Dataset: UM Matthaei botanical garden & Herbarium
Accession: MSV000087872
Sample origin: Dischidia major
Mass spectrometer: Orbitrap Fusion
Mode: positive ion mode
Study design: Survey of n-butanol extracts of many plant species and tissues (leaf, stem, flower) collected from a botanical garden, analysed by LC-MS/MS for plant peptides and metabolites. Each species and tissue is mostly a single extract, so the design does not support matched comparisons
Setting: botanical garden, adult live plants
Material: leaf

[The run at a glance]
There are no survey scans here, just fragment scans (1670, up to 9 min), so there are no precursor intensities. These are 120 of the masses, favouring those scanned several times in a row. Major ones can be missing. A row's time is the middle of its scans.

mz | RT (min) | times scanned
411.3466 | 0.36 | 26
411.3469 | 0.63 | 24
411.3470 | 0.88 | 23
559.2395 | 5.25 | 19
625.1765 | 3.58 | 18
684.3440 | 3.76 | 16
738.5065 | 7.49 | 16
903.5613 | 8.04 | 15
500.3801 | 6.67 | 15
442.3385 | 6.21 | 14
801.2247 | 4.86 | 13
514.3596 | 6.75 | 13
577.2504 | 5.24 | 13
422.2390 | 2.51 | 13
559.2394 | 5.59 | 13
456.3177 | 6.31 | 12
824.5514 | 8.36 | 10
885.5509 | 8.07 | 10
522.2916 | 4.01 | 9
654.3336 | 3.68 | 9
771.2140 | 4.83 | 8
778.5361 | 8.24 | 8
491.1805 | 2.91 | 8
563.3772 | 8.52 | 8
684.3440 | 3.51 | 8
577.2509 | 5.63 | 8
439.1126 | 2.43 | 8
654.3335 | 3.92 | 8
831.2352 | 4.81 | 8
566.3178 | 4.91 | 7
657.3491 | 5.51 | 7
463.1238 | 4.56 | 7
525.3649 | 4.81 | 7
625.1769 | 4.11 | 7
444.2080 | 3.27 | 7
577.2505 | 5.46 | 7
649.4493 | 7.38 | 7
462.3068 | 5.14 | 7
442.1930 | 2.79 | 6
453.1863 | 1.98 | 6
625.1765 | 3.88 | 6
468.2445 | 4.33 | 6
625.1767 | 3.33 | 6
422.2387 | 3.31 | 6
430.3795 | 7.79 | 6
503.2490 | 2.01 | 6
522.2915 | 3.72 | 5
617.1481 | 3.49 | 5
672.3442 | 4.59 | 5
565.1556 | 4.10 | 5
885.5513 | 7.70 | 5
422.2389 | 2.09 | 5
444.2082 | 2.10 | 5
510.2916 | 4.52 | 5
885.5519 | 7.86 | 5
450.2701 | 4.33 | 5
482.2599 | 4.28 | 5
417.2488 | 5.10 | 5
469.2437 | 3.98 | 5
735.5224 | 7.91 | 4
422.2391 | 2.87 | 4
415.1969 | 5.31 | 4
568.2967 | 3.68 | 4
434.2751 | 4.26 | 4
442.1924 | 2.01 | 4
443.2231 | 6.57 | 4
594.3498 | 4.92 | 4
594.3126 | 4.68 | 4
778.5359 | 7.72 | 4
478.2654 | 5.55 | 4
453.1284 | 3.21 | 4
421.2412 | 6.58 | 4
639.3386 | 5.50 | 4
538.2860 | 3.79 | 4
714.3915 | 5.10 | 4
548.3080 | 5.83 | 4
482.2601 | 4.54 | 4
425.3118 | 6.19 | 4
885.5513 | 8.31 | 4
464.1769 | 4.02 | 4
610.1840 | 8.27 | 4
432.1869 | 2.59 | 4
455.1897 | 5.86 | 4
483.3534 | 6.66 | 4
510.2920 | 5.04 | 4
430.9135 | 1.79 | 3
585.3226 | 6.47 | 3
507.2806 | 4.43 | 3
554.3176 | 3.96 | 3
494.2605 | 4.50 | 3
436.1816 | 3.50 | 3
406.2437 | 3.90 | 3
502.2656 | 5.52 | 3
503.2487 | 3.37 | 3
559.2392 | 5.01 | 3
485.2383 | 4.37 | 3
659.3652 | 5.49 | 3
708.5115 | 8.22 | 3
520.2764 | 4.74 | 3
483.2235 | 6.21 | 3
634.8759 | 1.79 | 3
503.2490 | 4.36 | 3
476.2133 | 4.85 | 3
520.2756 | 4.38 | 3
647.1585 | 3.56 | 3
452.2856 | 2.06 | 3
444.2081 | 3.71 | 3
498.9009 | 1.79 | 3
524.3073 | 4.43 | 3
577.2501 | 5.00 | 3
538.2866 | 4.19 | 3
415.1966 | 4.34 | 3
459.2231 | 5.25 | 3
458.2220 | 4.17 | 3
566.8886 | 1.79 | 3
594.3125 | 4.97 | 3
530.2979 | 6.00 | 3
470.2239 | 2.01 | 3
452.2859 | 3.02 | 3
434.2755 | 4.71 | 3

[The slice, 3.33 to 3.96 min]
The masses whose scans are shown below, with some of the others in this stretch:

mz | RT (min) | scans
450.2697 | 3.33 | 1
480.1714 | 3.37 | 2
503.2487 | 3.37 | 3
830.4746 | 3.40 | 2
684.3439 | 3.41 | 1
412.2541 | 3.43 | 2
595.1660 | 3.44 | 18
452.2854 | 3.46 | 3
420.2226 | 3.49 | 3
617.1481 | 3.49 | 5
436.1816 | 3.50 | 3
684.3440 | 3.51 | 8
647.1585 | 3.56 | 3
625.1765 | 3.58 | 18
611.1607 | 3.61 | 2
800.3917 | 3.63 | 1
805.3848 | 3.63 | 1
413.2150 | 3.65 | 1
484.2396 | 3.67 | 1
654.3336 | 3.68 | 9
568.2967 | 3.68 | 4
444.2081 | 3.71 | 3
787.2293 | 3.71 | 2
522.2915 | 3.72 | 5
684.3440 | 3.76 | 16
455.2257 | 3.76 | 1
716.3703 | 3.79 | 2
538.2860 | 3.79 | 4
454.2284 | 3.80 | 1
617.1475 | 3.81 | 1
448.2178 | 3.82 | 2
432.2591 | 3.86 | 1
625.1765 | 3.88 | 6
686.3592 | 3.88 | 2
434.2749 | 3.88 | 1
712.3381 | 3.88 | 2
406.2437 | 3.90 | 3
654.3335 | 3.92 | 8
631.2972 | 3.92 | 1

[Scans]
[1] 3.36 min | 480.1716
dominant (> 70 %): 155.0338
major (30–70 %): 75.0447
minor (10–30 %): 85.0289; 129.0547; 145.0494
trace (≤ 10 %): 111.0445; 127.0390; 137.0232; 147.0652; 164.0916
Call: C19H30NO13+; most likely C19H26O13 as [M+NH4]+. No structure assigned.
Assigned peaks:
- 75.0447 C3H7O2+
- 85.0289 C4H5O2+
- 111.0445 C6H7O2+
- 129.0547 C6H9O3+
- 137.0232 C7H5O3+
- 145.0494 C6H9O4+
- 147.0652 C6H11O4+
- 155.0338 C7H7O4+
- 164.0916 C6H14NO4+

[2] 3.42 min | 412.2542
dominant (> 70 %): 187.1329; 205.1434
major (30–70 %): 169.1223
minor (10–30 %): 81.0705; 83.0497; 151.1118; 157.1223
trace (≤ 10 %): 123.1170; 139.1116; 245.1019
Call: C18H38NO9+; most likely C18H34O9 as [M+NH4]+. No structure assigned.
Assigned peaks:
- 81.0705 C6H9+
- 83.0497 C5H7O+
- 123.1170 C9H15+
- 139.1116 C9H15O+
- 151.1118 C10H15O+
- 157.1223 C9H17O2+
- 169.1223 C10H17O2+
- 187.1329 C10H19O3+
- 205.1434 C10H21O4+

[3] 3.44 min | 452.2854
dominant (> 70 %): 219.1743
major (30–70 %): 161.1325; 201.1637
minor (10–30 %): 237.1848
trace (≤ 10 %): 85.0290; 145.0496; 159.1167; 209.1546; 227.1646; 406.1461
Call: C21H42NO9+; most likely C21H38O9 as [M+NH4]+. No structure assigned. Likely class: Prenol lipids.
Assigned peaks:
- 85.0290 C4H5O2+
- 145.0496 C6H9O4+
- 159.1167 C12H15+
- 161.1325 C12H17+
- 201.1637 C15H21+
- 209.1546 C13H21O2+
- 219.1743 C15H23O+
- 227.1646 C13H23O3+
- 237.1848 C15H25O2+

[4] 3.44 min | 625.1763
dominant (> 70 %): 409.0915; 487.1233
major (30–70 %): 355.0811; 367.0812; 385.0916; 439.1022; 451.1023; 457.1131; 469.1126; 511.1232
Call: Ion formula C28H33O16+; adduct and structure open.
Assigned peaks:
- 355.0811 C19H15O7+
- 367.0812 C20H15O7+
- 385.0916 C20H17O8+
- 457.1131 C23H21O10+
- 487.1233 C24H23O11+
- 511.1232 C26H23O11+

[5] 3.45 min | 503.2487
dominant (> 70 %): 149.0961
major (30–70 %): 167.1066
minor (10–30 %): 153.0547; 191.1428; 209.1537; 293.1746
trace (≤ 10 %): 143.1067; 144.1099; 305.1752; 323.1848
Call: Ion formula C24H39O11+; adduct and structure open.
Assigned peaks:
- 143.1067 C8H15O2+
- 149.0961 C10H13O+
- 153.0547 C8H9O3+
- 167.1066 C10H15O2+
- 191.1428 C13H19O+
- 209.1537 C13H21O2+
- 293.1746 C17H25O4+
- 305.1752 C18H25O4+
- 323.1848 C18H27O5+

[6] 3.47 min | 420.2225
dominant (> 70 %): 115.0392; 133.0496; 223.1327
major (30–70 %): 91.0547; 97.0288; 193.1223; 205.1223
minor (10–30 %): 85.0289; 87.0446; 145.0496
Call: C19H34NO9+; most likely C19H30O9 as [M+NH4]+. No structure assigned. Likely class: Organooxygen compounds.
Assigned peaks:
- 85.0289 C4H5O2+
- 87.0446 C4H7O2+
- 91.0547 C7H7+
- 97.0288 C5H5O2+
- 115.0392 C5H7O3+
- 133.0496 C5H9O4+
- 145.0496 C6H9O4+
- 193.1223 C12H17O2+
- 205.1223 C13H17O2+
- 223.1327 C13H19O3+

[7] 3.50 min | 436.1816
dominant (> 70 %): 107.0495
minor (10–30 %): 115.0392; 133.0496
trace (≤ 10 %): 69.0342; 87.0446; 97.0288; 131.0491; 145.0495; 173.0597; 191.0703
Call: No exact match. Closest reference: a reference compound, CC(CCc1ccc(O)cc1)OC1OC(COC2OCC(O)(CO)C2O)C(O)C(O)C1O ([M+NH4]+ 478.2283), shifted by -42.0470 (-C3H6). Ion C18H30NO11+, neutral C18H26O11. Treat the relationship as a lead only.
Assigned peaks:
- 69.0342 C4H5O+
- 87.0446 C4H7O2+
- 97.0288 C5H5O2+
- 107.0495 C7H7O+
- 115.0392 C5H7O3+
- 131.0491 C9H7O+
- 133.0496 C5H9O4+
- 145.0495 C6H9O4+
- 173.0597 C11H9O2+
- 191.0703 C11H11O3+

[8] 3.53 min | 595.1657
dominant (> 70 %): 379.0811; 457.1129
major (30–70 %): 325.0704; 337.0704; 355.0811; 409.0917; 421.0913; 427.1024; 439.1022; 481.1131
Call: Neutral formula C27H30O15 ([M+H]+); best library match Vicenin 2, SMILES O=c1cc(-c2ccc(O)cc2)oc2c(C3OC(CO)C(O)C(O)C3O)c(O)c(C3OC(CO)C(O)C(O)C3O)c(O)c12. Class: Phenylpropanoids and polyketides > Flavonoids.
Assigned peaks:
- 325.0704 C18H13O6+
- 337.0704 C19H13O6+
- 355.0811 C19H15O7+
- 427.1024 C22H19O9+
- 457.1129 C23H21O10+
- 481.1131 C25H21O10+

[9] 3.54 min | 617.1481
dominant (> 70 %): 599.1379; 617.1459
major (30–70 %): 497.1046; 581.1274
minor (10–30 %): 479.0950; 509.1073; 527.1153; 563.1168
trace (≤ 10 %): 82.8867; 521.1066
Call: [M+Na]+ of C27H30O15, probably Vicenin 2, O=c1cc(-c2ccc(O)cc2)oc2c(C3OC(CO)C(O)C(O)C3O)c(O)c(C3OC(CO)C(O)C(O)C3O)c(O)c12. Likely class: Flavonoids.
Assigned peaks:
- 479.0950 C23H20NaO10+
- 497.1046 C23H22NaO11+
- 527.1153 C24H24NaO12+
- 599.1379 C27H28NaO14+
- 617.1459 C27H30NaO15+ precursor
Ranked candidates for C27H30O15 [M+Na]+:
- 0.82 Vicenin 2, O=c1cc(-c2ccc(O)cc2)oc2c(C3OC(CO)C(O)C(O)C3O)c(O)c(C3OC(CO)C(O)C(O)C3O)c(O)c12
- 0.04 O=c1c(-c2ccc(O)cc2)coc2c(C3OC(CO)C(O)C(O)C3O)c(O)c(C3OC(CO)C(O)C(O)C3O)c(O)c12
- 0.14 none of these

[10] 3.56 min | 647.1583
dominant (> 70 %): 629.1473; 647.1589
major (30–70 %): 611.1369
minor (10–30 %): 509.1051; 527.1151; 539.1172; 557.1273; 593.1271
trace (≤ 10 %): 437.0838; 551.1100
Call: C28H32NaO16+; most likely C28H32O16 as [M+Na]+. No structure assigned.
Assigned peaks:
- 437.0838 C21H18NaO9+
- 509.1051 C24H22NaO11+
- 527.1151 C24H24NaO12+
- 629.1473 C28H30NaO15+
- 647.1589 C28H32NaO16+ precursor
Ranked candidates for C28H32O16 [M+Na]+:
- 0.19 3,8-Di-C-glucopyranosyldiosmetin, COc1ccc(-c2oc3c(C4OC(CO)C(O)C(O)C4O)c(O)cc(O)c3c(=O)c2C2OC(CO)C(O)C(O)C2O)cc1O
- 0.10 COc1cc(-c2cc(=O)c3c(O)c(C4OC(CO)C(O)C(O)C4O)c(O)c(C4OC(CO)C(O)C(O)C4O)c3o2)ccc1O
- 0.10 COc1ccc(-c2cc(=O)c3c(O)c(C4OC(CO)C(O)C(O)C4O)c(O)c(C4OC(CO)C(O)C(O)C4O)c3o2)cc1O
- 0.04 COc1ccc(-c2oc3c(C4OC(CO)C(O)C(O)C4O)c(O)c(C4OC(CO)C(O)C(O)C4O)c(O)c3c(=O)c2O)cc1
- 0.57 none of these

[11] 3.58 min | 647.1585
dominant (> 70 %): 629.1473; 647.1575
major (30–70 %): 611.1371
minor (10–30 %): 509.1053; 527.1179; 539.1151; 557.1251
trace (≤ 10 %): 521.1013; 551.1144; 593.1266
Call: C28H32NaO16+; most likely C28H32O16 as [M+Na]+. No structure assigned.
Assigned peaks:
- 509.1053 C24H22NaO11+
- 539.1151 C25H24NaO12+
- 557.1251 C25H26NaO13+
- 629.1473 C28H30NaO15+
- 647.1575 C28H32NaO16+ precursor
Ranked candidates for C28H32O16 [M+Na]+:
- 0.19 3,8-Di-C-glucopyranosyldiosmetin, COc1ccc(-c2oc3c(C4OC(CO)C(O)C(O)C4O)c(O)cc(O)c3c(=O)c2C2OC(CO)C(O)C(O)C2O)cc1O
- 0.10 COc1cc(-c2cc(=O)c3c(O)c(C4OC(CO)C(O)C(O)C4O)c(O)c(C4OC(CO)C(O)C(O)C4O)c3o2)ccc1O
- 0.10 COc1ccc(-c2cc(=O)c3c(O)c(C4OC(CO)C(O)C(O)C4O)c(O)c(C4OC(CO)C(O)C(O)C4O)c3o2)cc1O
- 0.04 COc1ccc(-c2oc3c(C4OC(CO)C(O)C(O)C4O)c(O)c(C4OC(CO)C(O)C(O)C4O)c(O)c3c(=O)c2O)cc1
- 0.57 none of these

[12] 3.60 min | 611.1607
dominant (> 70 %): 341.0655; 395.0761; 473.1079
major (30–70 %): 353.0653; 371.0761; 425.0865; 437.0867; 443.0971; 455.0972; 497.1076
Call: Ion formula C27H31O16+; adduct and structure open.
Assigned peaks:
- 341.0655 C18H13O7+
- 353.0653 C19H13O7+
- 371.0761 C19H15O8+
- 443.0971 C22H19O10+
- 473.1079 C23H21O11+
- 497.1076 C25H21O11+

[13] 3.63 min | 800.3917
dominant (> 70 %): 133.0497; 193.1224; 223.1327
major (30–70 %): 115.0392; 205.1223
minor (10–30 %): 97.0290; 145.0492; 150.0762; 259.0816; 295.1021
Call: Small ions: 115.0392 C5H7O3+, 97.0290 C5H5O2+.

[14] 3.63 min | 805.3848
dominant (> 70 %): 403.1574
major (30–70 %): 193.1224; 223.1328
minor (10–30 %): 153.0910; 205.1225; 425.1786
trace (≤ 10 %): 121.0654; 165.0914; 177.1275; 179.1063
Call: Best ion formula, uncertain: C38H61O18+. Another ion of the same compound would help confirm this.
Assigned peaks:
- 121.0654 C8H9O+
- 153.0910 C9H13O2+
- 165.0914 C10H13O2+
- 177.1275 C12H17O+
- 179.1063 C11H15O2+
- 193.1224 C12H17O2+
- 205.1225 C13H17O2+
- 223.1328 C13H19O3+

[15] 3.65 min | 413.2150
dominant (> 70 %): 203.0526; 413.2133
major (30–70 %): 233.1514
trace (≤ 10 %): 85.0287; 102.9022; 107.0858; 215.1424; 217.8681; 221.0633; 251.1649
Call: Ion formula C19H34NaO8+; adduct and structure open.
Assigned peaks:
- 203.0526 C6H12NaO6+
- 215.1424 C15H19O+
- 233.1514 C13H22NaO2+
- 413.2133 C19H34NaO8+ precursor

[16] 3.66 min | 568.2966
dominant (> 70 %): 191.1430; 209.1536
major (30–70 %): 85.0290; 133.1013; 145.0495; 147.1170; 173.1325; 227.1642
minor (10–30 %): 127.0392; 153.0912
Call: C25H46NO13+; most likely C25H42O13 as [M+NH4]+. No structure assigned.
Assigned peaks:
- 85.0290 C4H5O2+
- 133.1013 C10H13+
- 145.0495 C6H9O4+
- 147.1170 C11H15+
- 153.0912 C9H13O2+
- 173.1325 C13H17+
- 191.1430 C13H19O+
- 209.1536 C13H21O2+
- 227.1642 C13H23O3+

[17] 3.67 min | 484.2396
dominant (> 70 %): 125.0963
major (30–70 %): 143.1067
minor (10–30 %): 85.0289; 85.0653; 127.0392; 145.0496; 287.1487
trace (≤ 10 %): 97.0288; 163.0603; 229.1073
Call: C20H38NO12+; most likely C20H34O12 as [M+NH4]+. No structure assigned.
Assigned peaks:
- 85.0289 C4H5O2+
- 85.0653 C5H9O+
- 97.0288 C5H5O2+
- 125.0963 C8H13O+
- 143.1067 C8H15O2+
- 145.0496 C6H9O4+
- 163.0603 C6H11O5+
- 229.1073 C11H17O5+
- 287.1487 C14H23O6+

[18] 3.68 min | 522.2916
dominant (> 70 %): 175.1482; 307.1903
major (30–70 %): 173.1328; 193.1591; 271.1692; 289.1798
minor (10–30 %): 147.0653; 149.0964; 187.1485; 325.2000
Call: C24H44NO11+; most likely C24H40O11 as [M+NH4]+. No structure assigned.
Assigned peaks:
- 147.0653 C6H11O4+
- 149.0964 C10H13O+
- 173.1328 C13H17+
- 175.1482 C13H19+
- 187.1485 C14H19+
- 193.1591 C13H21O+
- 271.1692 C18H23O2+
- 325.2000 C18H29O5+

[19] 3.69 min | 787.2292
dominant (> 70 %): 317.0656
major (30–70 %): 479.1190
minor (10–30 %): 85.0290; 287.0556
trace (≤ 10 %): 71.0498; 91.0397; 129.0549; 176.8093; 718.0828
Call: C34H43O21+; most likely C34H42O21 as [M+H]+. No structure assigned. Likely class: Flavonoids.
Assigned peaks:
- 71.0498 C4H7O+
- 85.0290 C4H5O2+
- 287.0556 C15H11O6+
- 317.0656 C16H13O7+
- 479.1190 C22H23O12+
Ranked candidates for C34H42O21 [M+H]+:
- 0.12 COc1cc(-c2oc3cc(OC4OC(CO)C(O)C(O)C4O)cc(O)c3c(=O)c2OC2OC(COC3OC(C)C(O)C(O)C3O)C(O)C(O)C2O)ccc1O
- 0.06 COc1cc(-c2oc3cc(OC4OC(CO)C(O)C(O)C4O)cc(O)c3c(=O)c2OC2OC(CO)C(O)C(O)C2OC2OC(C)C(O)C(O)C2O)ccc1O
- 0.05 COc1cc(-c2oc3cc(OC4OC(COC5OC(C)C(O)C(O)C5O)C(O)C(O)C4O)cc(O)c3c(=O)c2OC2OC(CO)C(O)C(O)C2O)ccc1O
- 0.05 COc1ccc(-c2oc3cc(OC4OC(CO)C(O)C(O)C4O)cc(O)c3c(=O)c2OC2OC(COC3OC(C)C(O)C(O)C3O)C(O)C(O)C2O)cc1O
- 0.72 none of these

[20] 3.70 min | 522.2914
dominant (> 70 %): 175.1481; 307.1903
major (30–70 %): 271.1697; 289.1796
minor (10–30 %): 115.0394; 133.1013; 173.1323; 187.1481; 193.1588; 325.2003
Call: C24H44NO11+; most likely C24H40O11 as [M+NH4]+. No structure assigned.
Assigned peaks:
- 115.0394 C5H7O3+
- 133.1013 C10H13+
- 173.1323 C13H17+
- 175.1481 C13H19+
- 187.1481 C14H19+
- 193.1588 C13H21O+
- 271.1697 C18H23O2+
- 325.2003 C18H29O5+

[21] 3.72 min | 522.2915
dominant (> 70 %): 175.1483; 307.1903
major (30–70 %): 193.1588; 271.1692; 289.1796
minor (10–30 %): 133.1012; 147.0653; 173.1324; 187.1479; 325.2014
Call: C24H44NO11+; most likely C24H40O11 as [M+NH4]+. No structure assigned.
Assigned peaks:
- 133.1012 C10H13+
- 147.0653 C6H11O4+
- 173.1324 C13H17+
- 175.1483 C13H19+
- 187.1479 C14H19+
- 193.1588 C13H21O+
- 271.1692 C18H23O2+
- 325.2014 C18H29O5+

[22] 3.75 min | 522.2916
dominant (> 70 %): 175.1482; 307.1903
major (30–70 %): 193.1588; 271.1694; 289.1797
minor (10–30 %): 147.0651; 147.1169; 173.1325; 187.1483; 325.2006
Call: C24H44NO11+; most likely C24H40O11 as [M+NH4]+. No structure assigned.
Assigned peaks:
- 147.0651 C6H11O4+
- 147.1169 C11H15+
- 173.1325 C13H17+
- 175.1482 C13H19+
- 187.1483 C14H19+
- 193.1588 C13H21O+
- 271.1694 C18H23O2+
- 325.2006 C18H29O5+

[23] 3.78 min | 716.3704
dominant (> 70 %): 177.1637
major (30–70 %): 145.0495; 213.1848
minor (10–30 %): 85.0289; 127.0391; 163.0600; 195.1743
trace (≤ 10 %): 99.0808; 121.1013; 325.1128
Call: C31H58NO17+; most likely C31H54O17 as [M+NH4]+. No structure assigned.
Assigned peaks:
- 85.0289 C4H5O2+
- 99.0808 C6H11O+
- 121.1013 C9H13+
- 145.0495 C6H9O4+
- 163.0600 C6H11O5+
- 177.1637 C13H21+
- 195.1743 C13H23O+
- 213.1848 C13H25O2+
- 325.1128 C12H21O10+

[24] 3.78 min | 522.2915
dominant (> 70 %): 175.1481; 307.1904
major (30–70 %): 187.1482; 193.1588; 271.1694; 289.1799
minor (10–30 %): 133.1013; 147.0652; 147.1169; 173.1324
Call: C24H44NO11+; most likely C24H40O11 as [M+NH4]+. No structure assigned.
Assigned peaks:
- 133.1013 C10H13+
- 147.0652 C6H11O4+
- 147.1169 C11H15+
- 173.1324 C13H17+
- 175.1481 C13H19+
- 187.1482 C14H19+
- 193.1588 C13H21O+
- 271.1694 C18H23O2+

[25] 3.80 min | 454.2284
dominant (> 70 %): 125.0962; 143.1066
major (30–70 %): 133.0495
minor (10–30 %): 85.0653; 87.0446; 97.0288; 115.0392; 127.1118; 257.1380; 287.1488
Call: C19H36NO11+; most likely C19H32O11 as [M+NH4]+. No structure assigned. Likely class: Fatty Acyls.
Assigned peaks:
- 85.0653 C5H9O+
- 87.0446 C4H7O2+
- 97.0288 C5H5O2+
- 115.0392 C5H7O3+
- 125.0962 C8H13O+
- 127.1118 C8H15O+
- 133.0495 C5H9O4+
- 143.1066 C8H15O2+
- 257.1380 C13H21O5+
- 287.1488 C14H23O6+
Ranked candidates for C19H32O11 [M+NH4]+:
- 0.15 CC(=O)CCC=C(C)COC1OC(COC2OCC(O)(CO)C2O)C(O)C(O)C1O (in silico)
- 0.85 none of these

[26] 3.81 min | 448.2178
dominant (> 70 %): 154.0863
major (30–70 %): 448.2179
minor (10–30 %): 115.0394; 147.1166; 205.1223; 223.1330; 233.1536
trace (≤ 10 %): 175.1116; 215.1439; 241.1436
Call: Best ion formula, uncertain: C20H34NO10+. A better scan would help confirm this.
Assigned peaks:
- 115.0394 C5H7O3+
- 147.1166 C11H15+
- 154.0863 C8H12NO2+
- 175.1116 C12H15O+
- 205.1223 C13H17O2+
- 215.1439 C15H19O+
- 223.1330 C13H19O3+
- 233.1536 C15H21O2+
- 241.1436 C13H21O4+
- 448.2179 C20H34NO10+ precursor

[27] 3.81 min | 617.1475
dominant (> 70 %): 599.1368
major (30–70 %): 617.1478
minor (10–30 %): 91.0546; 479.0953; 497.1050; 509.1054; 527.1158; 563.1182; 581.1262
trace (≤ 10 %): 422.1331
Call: [M+Na]+ of C27H30O15, probably Vicenin 2, O=c1cc(-c2ccc(O)cc2)oc2c(C3OC(CO)C(O)C(O)C3O)c(O)c(C3OC(CO)C(O)C(O)C3O)c(O)c12. Likely class: Flavonoids.
Assigned peaks:
- 91.0546 C7H7+ benzyl/tropylium
- 497.1050 C23H22NaO11+
- 509.1054 C24H22NaO11+
- 527.1158 C24H24NaO12+
- 599.1368 C27H28NaO14+
- 617.1478 C27H30NaO15+ precursor
Ranked candidates for C27H30O15 [M+Na]+:
- 0.82 Vicenin 2, O=c1cc(-c2ccc(O)cc2)oc2c(C3OC(CO)C(O)C(O)C3O)c(O)c(C3OC(CO)C(O)C(O)C3O)c(O)c12
- 0.04 O=c1c(-c2ccc(O)cc2)coc2c(C3OC(CO)C(O)C(O)C3O)c(O)c(C3OC(CO)C(O)C(O)C3O)c(O)c12
- 0.14 none of these

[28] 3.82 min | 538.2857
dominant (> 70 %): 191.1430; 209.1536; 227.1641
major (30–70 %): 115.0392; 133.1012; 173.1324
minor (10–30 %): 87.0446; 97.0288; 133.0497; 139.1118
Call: C24H44NO12+; most likely C24H40O12 as [M+NH4]+. No structure assigned.
Assigned peaks:
- 87.0446 C4H7O2+
- 97.0288 C5H5O2+
- 115.0392 C5H7O3+
- 133.0497 C5H9O4+
- 133.1012 C10H13+
- 139.1118 C9H15O+
- 173.1324 C13H17+
- 191.1430 C13H19O+
- 209.1536 C13H21O2+
- 227.1641 C13H23O3+

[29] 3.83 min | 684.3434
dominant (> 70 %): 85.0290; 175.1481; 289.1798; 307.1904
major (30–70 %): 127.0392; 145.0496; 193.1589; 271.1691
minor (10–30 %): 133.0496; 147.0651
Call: C30H54NO16+; most likely C30H50O16 as [M+NH4]+. No structure assigned.
Assigned peaks:
- 85.0290 C4H5O2+
- 133.0496 C5H9O4+
- 145.0496 C6H9O4+
- 147.0651 C6H11O4+
- 175.1481 C13H19+
- 193.1589 C13H21O+
- 271.1691 C18H23O2+
- 289.1798 C18H25O3+
- 307.1904 C18H27O4+

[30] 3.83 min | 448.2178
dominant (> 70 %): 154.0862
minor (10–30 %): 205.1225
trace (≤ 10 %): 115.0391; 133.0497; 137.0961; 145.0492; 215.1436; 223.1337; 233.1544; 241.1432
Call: Best ion formula, uncertain: C20H34NO10+. A better scan would help confirm this.
Assigned peaks:
- 154.0862 C8H12NO2+
- 205.1225 C13H17O2+
- 223.1337 C13H19O3+
- 233.1544 C15H21O2+

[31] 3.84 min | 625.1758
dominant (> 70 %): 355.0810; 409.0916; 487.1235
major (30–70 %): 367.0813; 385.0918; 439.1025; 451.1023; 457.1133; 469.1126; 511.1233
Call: Ion formula C28H33O16+; adduct and structure open.
Assigned peaks:
- 355.0810 C19H15O7+
- 367.0813 C20H15O7+
- 385.0918 C20H17O8+
- 457.1133 C23H21O10+
- 487.1235 C24H23O11+
- 511.1233 C26H23O11+

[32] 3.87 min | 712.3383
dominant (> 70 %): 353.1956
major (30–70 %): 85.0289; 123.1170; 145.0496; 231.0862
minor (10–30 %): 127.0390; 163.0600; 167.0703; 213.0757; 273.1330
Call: C31H54NO17+; most likely C31H50O17 as [M+NH4]+. No structure assigned.
Assigned peaks:
- 85.0289 C4H5O2+
- 123.1170 C9H15+
- 145.0496 C6H9O4+
- 163.0600 C6H11O5+
- 167.0703 C9H11O3+
- 213.0757 C10H13O5+
- 231.0862 C10H15O6+
- 273.1330 C13H21O6+
- 353.1956 C19H29O6+

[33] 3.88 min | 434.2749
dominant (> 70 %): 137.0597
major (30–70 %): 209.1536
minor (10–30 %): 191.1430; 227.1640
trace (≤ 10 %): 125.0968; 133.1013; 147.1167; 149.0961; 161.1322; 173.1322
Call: C21H40NO8+; most likely C21H36O8 as [M+NH4]+. No structure assigned. A better scan would help confirm this.
Assigned peaks:
- 125.0968 C8H13O+
- 133.1013 C10H13+
- 137.0597 C8H9O2+
- 149.0961 C10H13O+
- 173.1322 C13H17+
- 191.1430 C13H19O+
- 209.1536 C13H21O2+
- 227.1640 C13H23O3+

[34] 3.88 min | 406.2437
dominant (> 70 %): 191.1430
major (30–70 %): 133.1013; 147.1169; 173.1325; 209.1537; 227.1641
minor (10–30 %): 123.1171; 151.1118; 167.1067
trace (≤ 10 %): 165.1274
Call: C19H36NO8+; most likely C19H32O8 as [M+NH4]+. No structure assigned.
Assigned peaks:
- 123.1171 C9H15+
- 133.1013 C10H13+
- 147.1169 C11H15+
- 151.1118 C10H15O+
- 165.1274 C11H17O+
- 167.1067 C10H15O2+
- 173.1325 C13H17+
- 191.1430 C13H19O+
- 209.1537 C13H21O2+
- 227.1641 C13H23O3+

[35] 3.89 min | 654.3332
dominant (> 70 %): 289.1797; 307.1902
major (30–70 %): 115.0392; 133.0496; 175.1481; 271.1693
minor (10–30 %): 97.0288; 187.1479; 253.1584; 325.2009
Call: C29H52NO15+; most likely C29H48O15 as [M+NH4]+. No structure assigned.
Assigned peaks:
- 97.0288 C5H5O2+
- 115.0392 C5H7O3+
- 133.0496 C5H9O4+
- 175.1481 C13H19+
- 187.1479 C14H19+
- 253.1584 C18H21O+
- 271.1693 C18H23O2+
- 289.1797 C18H25O3+
- 307.1902 C18H27O4+
- 325.2009 C18H29O5+

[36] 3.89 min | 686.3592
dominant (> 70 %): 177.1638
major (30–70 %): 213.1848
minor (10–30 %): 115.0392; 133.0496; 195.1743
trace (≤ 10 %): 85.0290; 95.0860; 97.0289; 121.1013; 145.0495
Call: C30H56NO16+; most likely C30H52O16 as [M+NH4]+. No structure assigned. Likely class: Prenol lipids.
Assigned peaks:
- 85.0290 C4H5O2+
- 97.0289 C5H5O2+
- 115.0392 C5H7O3+
- 121.1013 C9H13+
- 133.0496 C5H9O4+
- 145.0495 C6H9O4+
- 177.1638 C13H21+
- 195.1743 C13H23O+
- 213.1848 C13H25O2+

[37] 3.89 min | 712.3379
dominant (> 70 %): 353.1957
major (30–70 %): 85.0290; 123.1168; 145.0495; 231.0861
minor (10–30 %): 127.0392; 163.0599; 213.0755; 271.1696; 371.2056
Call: C31H54NO17+; most likely C31H50O17 as [M+NH4]+. No structure assigned.
Assigned peaks:
- 85.0290 C4H5O2+
- 123.1168 C9H15+
- 145.0495 C6H9O4+
- 163.0599 C6H11O5+
- 213.0755 C10H13O5+
- 231.0861 C10H15O6+
- 271.1696 C18H23O2+
- 353.1957 C19H29O6+
- 371.2056 C19H31O7+

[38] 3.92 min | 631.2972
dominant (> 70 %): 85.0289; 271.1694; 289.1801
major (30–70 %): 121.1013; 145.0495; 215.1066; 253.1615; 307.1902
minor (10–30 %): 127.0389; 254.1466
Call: Best ion formula, uncertain: C30H47O14+.
Assigned peaks:
- 85.0289 C4H5O2+
- 121.1013 C9H13+
- 145.0495 C6H9O4+
- 215.1066 C14H15O2+
- 271.1694 C18H23O2+
- 289.1801 C18H25O3+
- 307.1902 C18H27O4+

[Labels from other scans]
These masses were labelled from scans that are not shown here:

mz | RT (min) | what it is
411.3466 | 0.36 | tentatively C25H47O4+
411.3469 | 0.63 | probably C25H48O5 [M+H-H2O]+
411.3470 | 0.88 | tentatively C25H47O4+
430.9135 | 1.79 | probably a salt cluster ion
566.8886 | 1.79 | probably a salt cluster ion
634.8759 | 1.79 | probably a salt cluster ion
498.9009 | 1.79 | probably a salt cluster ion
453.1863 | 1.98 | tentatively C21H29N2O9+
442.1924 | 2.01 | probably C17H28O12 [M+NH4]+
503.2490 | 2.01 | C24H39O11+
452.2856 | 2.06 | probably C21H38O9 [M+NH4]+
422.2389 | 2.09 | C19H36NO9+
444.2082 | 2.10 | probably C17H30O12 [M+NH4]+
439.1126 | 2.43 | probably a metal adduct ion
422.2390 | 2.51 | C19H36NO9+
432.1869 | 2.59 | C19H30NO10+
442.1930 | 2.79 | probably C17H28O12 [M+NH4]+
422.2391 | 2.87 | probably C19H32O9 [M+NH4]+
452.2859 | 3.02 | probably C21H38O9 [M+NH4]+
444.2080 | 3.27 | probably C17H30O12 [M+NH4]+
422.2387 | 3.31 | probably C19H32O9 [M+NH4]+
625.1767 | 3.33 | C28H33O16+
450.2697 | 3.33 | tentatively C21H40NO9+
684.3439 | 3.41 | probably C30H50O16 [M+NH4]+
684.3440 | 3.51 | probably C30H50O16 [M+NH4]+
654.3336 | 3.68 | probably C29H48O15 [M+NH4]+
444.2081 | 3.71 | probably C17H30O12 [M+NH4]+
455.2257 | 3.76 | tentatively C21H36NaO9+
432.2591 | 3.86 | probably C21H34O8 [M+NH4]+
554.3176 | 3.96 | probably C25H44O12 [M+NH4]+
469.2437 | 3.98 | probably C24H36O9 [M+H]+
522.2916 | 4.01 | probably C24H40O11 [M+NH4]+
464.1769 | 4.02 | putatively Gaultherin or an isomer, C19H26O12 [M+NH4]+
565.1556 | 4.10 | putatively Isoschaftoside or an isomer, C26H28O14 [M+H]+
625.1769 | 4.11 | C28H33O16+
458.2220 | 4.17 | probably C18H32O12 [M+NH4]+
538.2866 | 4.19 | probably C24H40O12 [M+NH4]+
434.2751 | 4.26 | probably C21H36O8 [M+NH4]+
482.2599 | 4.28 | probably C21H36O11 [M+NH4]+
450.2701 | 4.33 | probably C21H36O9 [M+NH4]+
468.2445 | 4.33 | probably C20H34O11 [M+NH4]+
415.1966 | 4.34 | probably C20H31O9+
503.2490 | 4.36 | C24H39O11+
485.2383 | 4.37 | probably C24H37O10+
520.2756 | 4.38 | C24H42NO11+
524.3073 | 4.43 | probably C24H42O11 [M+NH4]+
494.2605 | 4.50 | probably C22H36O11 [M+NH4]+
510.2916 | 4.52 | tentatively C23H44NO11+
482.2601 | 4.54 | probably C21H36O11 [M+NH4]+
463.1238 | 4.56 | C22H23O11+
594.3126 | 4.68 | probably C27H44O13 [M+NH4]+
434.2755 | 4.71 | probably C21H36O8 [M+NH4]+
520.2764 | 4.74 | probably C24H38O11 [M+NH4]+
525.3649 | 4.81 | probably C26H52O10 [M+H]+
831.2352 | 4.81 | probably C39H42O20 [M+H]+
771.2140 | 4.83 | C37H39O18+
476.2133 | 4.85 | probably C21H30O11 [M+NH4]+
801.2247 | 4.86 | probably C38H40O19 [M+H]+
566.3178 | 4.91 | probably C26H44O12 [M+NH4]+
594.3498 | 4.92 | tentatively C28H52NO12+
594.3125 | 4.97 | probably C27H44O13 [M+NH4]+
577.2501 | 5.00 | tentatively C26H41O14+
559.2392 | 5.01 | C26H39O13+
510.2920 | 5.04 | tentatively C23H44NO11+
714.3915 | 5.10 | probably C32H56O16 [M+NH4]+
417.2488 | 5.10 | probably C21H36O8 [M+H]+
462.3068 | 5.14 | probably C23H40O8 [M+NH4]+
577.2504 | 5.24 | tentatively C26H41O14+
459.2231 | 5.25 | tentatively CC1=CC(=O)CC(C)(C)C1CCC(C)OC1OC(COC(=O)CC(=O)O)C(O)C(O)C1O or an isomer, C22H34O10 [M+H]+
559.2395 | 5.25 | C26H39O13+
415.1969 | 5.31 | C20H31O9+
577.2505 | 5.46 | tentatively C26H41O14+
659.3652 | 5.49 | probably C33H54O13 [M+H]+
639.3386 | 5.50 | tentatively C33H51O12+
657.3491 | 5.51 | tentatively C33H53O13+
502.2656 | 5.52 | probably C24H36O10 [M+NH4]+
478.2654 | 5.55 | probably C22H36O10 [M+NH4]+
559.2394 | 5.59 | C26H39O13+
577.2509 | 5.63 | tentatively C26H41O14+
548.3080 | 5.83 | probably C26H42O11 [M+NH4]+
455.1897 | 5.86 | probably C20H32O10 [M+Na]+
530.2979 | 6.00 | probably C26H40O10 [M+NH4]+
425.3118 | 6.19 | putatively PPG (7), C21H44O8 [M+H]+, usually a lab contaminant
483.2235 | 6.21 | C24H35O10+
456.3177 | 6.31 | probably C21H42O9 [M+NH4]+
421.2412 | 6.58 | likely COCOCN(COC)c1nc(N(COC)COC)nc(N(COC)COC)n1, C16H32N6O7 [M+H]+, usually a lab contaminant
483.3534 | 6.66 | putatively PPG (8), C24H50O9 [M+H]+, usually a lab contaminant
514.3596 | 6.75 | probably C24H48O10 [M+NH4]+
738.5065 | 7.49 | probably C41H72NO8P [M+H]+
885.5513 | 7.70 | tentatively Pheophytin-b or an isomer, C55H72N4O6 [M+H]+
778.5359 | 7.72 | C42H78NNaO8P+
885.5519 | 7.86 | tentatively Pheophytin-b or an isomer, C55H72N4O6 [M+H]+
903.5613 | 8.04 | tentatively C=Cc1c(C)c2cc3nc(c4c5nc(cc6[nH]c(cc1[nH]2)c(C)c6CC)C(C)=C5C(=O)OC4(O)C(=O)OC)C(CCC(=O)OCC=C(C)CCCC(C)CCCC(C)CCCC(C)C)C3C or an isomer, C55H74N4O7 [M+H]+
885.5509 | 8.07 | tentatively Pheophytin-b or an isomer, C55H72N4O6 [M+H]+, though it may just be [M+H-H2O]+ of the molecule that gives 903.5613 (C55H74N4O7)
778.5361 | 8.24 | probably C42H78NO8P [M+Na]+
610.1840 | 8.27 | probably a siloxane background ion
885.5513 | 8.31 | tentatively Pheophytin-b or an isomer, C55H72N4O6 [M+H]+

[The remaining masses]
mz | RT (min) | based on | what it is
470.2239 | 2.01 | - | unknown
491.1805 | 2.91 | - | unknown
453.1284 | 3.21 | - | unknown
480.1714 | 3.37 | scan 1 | probably C19H26O13 [M+NH4]+
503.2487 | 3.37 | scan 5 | C24H39O11+
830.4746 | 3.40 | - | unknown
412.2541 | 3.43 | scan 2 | probably C18H34O9 [M+NH4]+
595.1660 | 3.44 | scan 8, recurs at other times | putatively Vicenin 2, C27H30O15 [M+H]+ (perhaps background, or a peak's tail)
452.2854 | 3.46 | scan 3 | probably C21H38O9 [M+NH4]+
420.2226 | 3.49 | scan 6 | probably C19H30O9 [M+NH4]+
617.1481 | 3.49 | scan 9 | likely Vicenin 2, C27H30O15 [M+Na]+
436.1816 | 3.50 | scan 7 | probably C18H26O11 [M+NH4]+
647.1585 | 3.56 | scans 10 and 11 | probably C28H32O16 [M+Na]+
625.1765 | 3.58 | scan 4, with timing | probably [M+H]+ of the molecule that gives 647.1585 (C28H32O16)
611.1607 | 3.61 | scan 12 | C27H31O16+
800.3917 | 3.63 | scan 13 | unknown
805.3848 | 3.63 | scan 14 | tentatively C38H61O18+
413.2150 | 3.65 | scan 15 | C19H34NaO8+
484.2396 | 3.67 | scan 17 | probably C20H34O12 [M+NH4]+
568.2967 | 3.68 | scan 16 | probably C25H42O13 [M+NH4]+
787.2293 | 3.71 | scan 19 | probably C34H42O21 [M+H]+
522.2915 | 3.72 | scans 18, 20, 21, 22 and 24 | probably C24H40O11 [M+NH4]+
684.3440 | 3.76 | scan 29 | probably C30H50O16 [M+NH4]+
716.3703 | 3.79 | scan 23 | probably C31H54O17 [M+NH4]+
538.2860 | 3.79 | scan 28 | probably C24H40O12 [M+NH4]+
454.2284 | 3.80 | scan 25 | probably C19H32O11 [M+NH4]+
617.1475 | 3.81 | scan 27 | likely Vicenin 2, C27H30O15 [M+Na]+
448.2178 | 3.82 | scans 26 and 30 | tentatively C20H34NO10+
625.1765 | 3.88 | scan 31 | C28H33O16+
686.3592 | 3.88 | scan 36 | probably C30H52O16 [M+NH4]+
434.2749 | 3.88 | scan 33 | probably C21H36O8 [M+NH4]+
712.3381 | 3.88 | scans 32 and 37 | probably C31H50O17 [M+NH4]+
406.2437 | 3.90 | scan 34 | probably C19H32O8 [M+NH4]+
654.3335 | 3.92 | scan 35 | probably C29H48O15 [M+NH4]+
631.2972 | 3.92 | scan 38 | tentatively C30H47O14+
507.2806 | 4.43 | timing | probably [M+H]+ of the molecule that gives 524.3073 (C24H42O11)
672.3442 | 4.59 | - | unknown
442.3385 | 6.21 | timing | probably [M+NH4]+ of the molecule that gives 425.3118 (putatively PPG (7)), usually a lab contaminant
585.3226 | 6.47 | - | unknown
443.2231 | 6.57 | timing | probably [M+Na]+ of the molecule that gives 421.2412 (likely COCOCN(COC)c1nc(N(COC)COC)nc(N(COC)COC)n1), usually a lab contaminant
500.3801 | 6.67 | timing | probably [M+NH4]+ of the molecule that gives 483.3534 (putatively PPG (8)), usually a lab contaminant
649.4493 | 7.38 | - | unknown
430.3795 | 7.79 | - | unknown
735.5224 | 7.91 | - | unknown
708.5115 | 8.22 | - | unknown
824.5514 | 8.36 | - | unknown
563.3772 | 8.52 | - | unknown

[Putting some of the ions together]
- At 3.56 min, 2 masses probably come from one molecule, C28H32O16: 647.1585 [M+Na]+ and 625.1765 [M+H]+.
- At 4.43 min, 2 masses probably come from one molecule, C24H42O11: 524.3073 [M+NH4]+ and 507.2806 [M+H]+.
- At 6.19 min, 2 masses probably come from one molecule, putatively PPG (7) (C21H44O8), usually a lab contaminant: 425.3118 [M+H]+ and 442.3385 [M+NH4]+.
- At 6.58 min, 2 masses probably come from one molecule, likely COCOCN(COC)c1nc(N(COC)COC)nc(N(COC)COC)n1 (C16H32N6O7), usually a lab contaminant: 421.2412 [M+H]+ and 443.2231 [M+Na]+.
- At 6.66 min, 2 masses probably come from one molecule, putatively PPG (8) (C24H50O9), usually a lab contaminant: 483.3534 [M+H]+ and 500.3801 [M+NH4]+.